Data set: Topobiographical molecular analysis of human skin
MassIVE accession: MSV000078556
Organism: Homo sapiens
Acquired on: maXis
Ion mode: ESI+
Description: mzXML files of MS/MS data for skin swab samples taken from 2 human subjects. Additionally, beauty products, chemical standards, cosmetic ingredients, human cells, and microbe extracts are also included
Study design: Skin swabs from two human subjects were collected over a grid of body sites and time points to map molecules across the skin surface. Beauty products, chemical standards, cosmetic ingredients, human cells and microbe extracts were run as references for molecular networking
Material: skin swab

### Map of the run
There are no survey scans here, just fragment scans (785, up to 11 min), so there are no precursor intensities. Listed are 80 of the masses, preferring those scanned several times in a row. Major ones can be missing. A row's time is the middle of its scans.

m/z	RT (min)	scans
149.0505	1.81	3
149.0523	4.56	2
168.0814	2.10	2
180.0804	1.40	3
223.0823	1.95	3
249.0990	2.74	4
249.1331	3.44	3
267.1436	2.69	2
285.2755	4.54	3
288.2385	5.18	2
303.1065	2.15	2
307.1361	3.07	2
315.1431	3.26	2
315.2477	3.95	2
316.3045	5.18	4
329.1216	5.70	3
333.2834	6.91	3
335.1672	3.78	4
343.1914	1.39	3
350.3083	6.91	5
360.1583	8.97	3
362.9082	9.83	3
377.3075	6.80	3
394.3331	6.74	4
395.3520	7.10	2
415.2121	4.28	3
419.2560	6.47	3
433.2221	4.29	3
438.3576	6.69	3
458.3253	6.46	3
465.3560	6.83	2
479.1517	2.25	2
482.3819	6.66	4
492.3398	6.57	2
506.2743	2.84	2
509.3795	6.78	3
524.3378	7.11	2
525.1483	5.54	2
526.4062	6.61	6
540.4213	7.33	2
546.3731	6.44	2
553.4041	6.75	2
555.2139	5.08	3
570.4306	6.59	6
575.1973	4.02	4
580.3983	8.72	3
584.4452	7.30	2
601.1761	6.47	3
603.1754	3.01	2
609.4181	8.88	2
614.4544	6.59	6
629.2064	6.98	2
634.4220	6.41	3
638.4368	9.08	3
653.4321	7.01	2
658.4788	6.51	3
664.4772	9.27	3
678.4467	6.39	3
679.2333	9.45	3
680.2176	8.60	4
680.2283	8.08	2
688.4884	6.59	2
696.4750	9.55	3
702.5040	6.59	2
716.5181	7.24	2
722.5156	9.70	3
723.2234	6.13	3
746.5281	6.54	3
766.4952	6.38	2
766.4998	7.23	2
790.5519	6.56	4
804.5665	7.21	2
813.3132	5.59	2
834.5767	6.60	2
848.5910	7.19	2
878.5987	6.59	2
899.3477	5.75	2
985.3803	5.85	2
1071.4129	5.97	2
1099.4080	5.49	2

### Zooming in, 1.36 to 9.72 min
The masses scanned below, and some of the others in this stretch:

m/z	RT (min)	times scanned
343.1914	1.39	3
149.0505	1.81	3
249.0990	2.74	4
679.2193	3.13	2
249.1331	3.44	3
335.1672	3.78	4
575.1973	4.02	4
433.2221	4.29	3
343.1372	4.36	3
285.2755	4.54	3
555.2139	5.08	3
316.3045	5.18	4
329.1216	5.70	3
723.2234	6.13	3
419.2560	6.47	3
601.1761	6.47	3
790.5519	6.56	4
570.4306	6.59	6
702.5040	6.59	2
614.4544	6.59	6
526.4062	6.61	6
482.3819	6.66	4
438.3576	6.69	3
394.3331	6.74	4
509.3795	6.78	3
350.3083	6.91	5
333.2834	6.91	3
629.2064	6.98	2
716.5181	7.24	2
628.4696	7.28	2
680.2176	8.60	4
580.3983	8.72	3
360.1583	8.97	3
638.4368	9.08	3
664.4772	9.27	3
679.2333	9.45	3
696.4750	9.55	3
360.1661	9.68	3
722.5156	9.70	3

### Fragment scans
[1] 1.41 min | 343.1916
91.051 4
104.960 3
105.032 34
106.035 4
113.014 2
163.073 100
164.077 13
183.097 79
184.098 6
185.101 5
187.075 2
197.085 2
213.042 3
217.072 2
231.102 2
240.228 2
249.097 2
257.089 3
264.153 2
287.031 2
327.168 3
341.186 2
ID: Best ion formula, uncertain: C21H27O4+.
Fragment ions:
m/z 163.073 C10H11O2+
m/z 105.032 C7H5O+

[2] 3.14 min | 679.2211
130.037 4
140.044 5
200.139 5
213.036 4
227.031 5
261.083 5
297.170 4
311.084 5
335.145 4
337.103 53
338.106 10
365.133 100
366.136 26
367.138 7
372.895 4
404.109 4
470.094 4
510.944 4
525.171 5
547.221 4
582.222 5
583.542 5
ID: Best ion formula, uncertain: C30H40NaO16+. This ion alone may not settle the call.
Fragment ions:
m/z 261.083 C7H17O10+

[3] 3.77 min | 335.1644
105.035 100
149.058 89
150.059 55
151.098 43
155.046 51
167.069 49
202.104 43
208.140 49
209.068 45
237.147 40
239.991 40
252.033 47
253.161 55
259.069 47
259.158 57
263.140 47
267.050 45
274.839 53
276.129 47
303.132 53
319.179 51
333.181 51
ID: Best ion formula, uncertain: C20H24NaO3+. This ion alone may not settle the call. Much of the strong signal is not assigned to this ion.

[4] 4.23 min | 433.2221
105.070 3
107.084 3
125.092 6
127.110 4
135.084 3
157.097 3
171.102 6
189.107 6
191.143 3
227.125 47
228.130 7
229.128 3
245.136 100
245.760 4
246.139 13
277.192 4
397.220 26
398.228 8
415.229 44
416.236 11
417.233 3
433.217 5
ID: Best ion formula, uncertain: C24H33O7+. This spectrum alone may not be enough to confirm it.
Fragment ions:
m/z 433.217 C24H33O7+ (precursor)
m/z 245.136 C12H21O5+
m/z 227.125 C12H19O4+
m/z 171.102 C9H15O3+

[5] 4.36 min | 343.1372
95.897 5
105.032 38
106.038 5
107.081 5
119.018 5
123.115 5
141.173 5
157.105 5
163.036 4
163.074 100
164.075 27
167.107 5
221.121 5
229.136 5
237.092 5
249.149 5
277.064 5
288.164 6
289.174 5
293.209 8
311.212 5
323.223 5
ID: Best ion formula, uncertain: C16H23O8+. This ion alone may not settle the call.
Fragment ions:
m/z 167.107 C10H15O2+
m/z 163.074 C10H11O2+
m/z 123.115 C9H15+
m/z 105.032 C7H5O+

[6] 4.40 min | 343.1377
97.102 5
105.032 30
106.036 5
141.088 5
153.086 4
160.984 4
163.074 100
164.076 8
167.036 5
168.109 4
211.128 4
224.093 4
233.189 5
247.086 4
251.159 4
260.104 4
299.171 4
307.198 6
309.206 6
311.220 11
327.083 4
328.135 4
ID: Best ion formula, uncertain: C16H23O8+. This ion alone may not settle the call.
Fragment ions:
m/z 163.074 C10H11O2+
m/z 105.032 C7H5O+
m/z 97.102 C7H13+

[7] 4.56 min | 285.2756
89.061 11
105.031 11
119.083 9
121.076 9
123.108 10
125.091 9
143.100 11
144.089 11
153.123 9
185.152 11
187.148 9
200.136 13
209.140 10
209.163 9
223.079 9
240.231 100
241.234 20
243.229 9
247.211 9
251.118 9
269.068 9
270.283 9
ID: Best ion formula, uncertain: C18H37O2+. This scan alone may not settle the call.

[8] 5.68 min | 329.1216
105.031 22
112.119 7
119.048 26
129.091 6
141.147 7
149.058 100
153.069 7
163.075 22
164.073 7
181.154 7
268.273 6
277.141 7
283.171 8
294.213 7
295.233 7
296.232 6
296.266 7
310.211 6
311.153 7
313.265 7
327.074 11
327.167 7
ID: Likely formula C16H16N4O4 ([M+H]+, ion C16H17N4O4+). This scan alone may not settle the call.
Fragment ions:
m/z 163.075 C10H11O2+
m/z 153.069 C12H9+
m/z 149.058 C9H9O2+
m/z 119.048 C8H7O+

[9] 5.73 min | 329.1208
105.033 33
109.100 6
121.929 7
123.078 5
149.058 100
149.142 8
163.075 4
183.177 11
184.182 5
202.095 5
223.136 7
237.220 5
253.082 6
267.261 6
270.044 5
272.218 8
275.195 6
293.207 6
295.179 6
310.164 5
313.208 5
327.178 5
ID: Likely formula C16H16N4O4 ([M+H]+, ion C16H17N4O4+). This scan alone may not settle the call.
Fragment ions:
m/z 202.095 C11H12N3O+
m/z 149.058 C9H9O2+
m/z 109.100 C8H13+
m/z 105.033 C7H5O+

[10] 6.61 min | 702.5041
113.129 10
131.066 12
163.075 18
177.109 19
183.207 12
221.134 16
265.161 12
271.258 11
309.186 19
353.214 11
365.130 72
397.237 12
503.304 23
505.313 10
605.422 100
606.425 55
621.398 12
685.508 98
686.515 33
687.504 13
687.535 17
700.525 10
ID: Best ion formula, uncertain: C38H73NO8P+. This spectrum alone may not be enough to confirm it.

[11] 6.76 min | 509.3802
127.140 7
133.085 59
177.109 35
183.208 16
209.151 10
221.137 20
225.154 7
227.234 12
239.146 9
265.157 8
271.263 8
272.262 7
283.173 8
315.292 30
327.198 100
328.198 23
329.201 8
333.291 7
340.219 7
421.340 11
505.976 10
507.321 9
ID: Best ion formula, uncertain: C30H53O6+. This scan alone may not settle the call.

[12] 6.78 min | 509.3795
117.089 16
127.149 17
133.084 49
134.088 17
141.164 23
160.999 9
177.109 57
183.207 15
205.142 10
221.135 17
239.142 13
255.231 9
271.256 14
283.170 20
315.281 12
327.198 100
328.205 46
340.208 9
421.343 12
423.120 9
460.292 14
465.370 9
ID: Best ion formula, uncertain: C30H53O6+. This scan alone may not settle the call.

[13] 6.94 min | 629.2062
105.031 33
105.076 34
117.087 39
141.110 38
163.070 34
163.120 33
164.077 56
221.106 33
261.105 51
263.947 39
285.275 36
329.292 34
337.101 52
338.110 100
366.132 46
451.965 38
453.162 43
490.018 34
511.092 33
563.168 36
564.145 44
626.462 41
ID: Best ion formula, uncertain: C26H38NaO16+. This ion alone may not settle the call.

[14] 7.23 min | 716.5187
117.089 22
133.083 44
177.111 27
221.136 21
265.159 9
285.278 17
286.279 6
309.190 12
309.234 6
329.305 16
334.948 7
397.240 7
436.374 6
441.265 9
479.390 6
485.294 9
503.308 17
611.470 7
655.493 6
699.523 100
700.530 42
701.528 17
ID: Best ion formula, uncertain: C35H74NO13+.
Chance of each structure for C35H70O13 [M+NH4]+:
CCCCCCCCCCCCCCOCCOCCOCCOCCOCCOCCOCCOCCOCCOCCOC(=O)O (in silico) (0.14)
other (0.86)
Fragment ions:
m/z 655.493 C34H71O11+ (CH3NO2 lost)
m/z 611.470 C32H67O10+
m/z 503.308 C22H47O12+
m/z 485.294 C22H45O11+
m/z 479.390 C26H55O7+
m/z 441.265 C20H41O10+
m/z 397.240 C18H37O9+
m/z 329.305 C20H41O3+
m/z 309.190 C14H29O7+
m/z 285.278 C18H37O2+
m/z 265.159 C19H21O+
m/z 221.136 C10H21O5+
m/z 177.111 C8H17O4+
m/z 133.083 C6H13O3+
m/z 117.089 C6H13O2+

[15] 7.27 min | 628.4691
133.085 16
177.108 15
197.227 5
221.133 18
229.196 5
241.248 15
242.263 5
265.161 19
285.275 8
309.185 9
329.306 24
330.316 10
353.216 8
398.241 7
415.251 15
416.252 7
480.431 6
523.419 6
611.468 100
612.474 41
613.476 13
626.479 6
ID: Best ion formula, uncertain: C34H66N3O5S+.
Chance of each structure for C34H65N3O5S [M+H]+:
Squalamine, CC(C)C(CCC(C)C1CCC2C3C(O)CC4CC(NCCCNCCCCN)CCC4(C)C3CCC12C)OS(=O)(=O)O (0.35)
other (0.65)
Fragment ions:
m/z 415.251 C22H39O5S+
m/z 398.241 C20H36N3O3S+
m/z 353.216 C20H33O3S+
m/z 285.275 C18H37O2+
m/z 265.161 C16H25OS+
m/z 241.248 C16H33O+
m/z 197.227 C14H29+

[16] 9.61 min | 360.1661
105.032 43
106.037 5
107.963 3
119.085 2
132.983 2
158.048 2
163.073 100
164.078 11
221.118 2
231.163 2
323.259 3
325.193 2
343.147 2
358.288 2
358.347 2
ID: Likely formula C16H22O8 ([M+NH4]+, ion C16H26NO8+). This scan alone may not settle the call.
Fragment ions:
m/z 163.073 C10H11O2+
m/z 105.032 C7H5O+

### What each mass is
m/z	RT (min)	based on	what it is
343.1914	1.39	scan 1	tentatively C21H27O4+
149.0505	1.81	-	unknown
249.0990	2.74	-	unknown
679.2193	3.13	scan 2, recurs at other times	tentatively C30H40NaO16+ (perhaps background, or a peak's tail)
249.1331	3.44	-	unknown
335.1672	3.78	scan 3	tentatively C20H24NaO3+ (the spectrum may be mixed)
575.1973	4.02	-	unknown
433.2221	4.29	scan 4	tentatively C24H33O7+
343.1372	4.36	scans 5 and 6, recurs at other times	tentatively C16H23O8+ (perhaps background, or a peak's tail)
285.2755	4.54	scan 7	tentatively C18H37O2+
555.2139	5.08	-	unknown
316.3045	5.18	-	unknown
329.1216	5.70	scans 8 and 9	probably C16H16N4O4 [M+H]+
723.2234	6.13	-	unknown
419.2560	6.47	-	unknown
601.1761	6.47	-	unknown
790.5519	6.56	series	likely a PEG-type polymer or detergent, in a series 44.026 Da apart in neutral mass
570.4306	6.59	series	likely a PEG-type polymer or detergent, in a series 44.026 Da apart in neutral mass
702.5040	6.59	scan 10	tentatively C38H73NO8P+, in a PEG-type series, so probably a contaminant
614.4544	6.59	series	likely a PEG-type polymer or detergent, in a series 44.026 Da apart in neutral mass
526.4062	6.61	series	likely a PEG-type polymer or detergent, in a series 44.026 Da apart in neutral mass
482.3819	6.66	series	likely a PEG-type polymer or detergent, in a series 44.026 Da apart in neutral mass
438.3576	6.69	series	likely a PEG-type polymer or detergent, in a series 44.026 Da apart in neutral mass
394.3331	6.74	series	likely a PEG-type polymer or detergent, in a series 44.026 Da apart in neutral mass
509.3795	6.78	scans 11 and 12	tentatively C30H53O6+, in a PEG-type series, so probably a contaminant
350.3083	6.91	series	likely a PEG-type polymer or detergent, in a series 44.026 Da apart in neutral mass
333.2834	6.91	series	likely a PEG-type polymer or detergent, in a series 44.026 Da apart in neutral mass
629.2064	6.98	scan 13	tentatively C26H38NaO16+
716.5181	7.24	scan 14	tentatively C35H74NO13+, in a PEG-type series, so probably a contaminant
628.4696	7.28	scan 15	tentatively C34H66N3O5S+
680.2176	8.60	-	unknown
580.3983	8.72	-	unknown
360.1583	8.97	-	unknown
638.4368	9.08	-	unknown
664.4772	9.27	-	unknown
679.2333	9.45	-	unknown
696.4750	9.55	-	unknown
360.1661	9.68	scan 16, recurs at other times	probably C16H22O8 [M+NH4]+ (perhaps background, or a peak's tail)
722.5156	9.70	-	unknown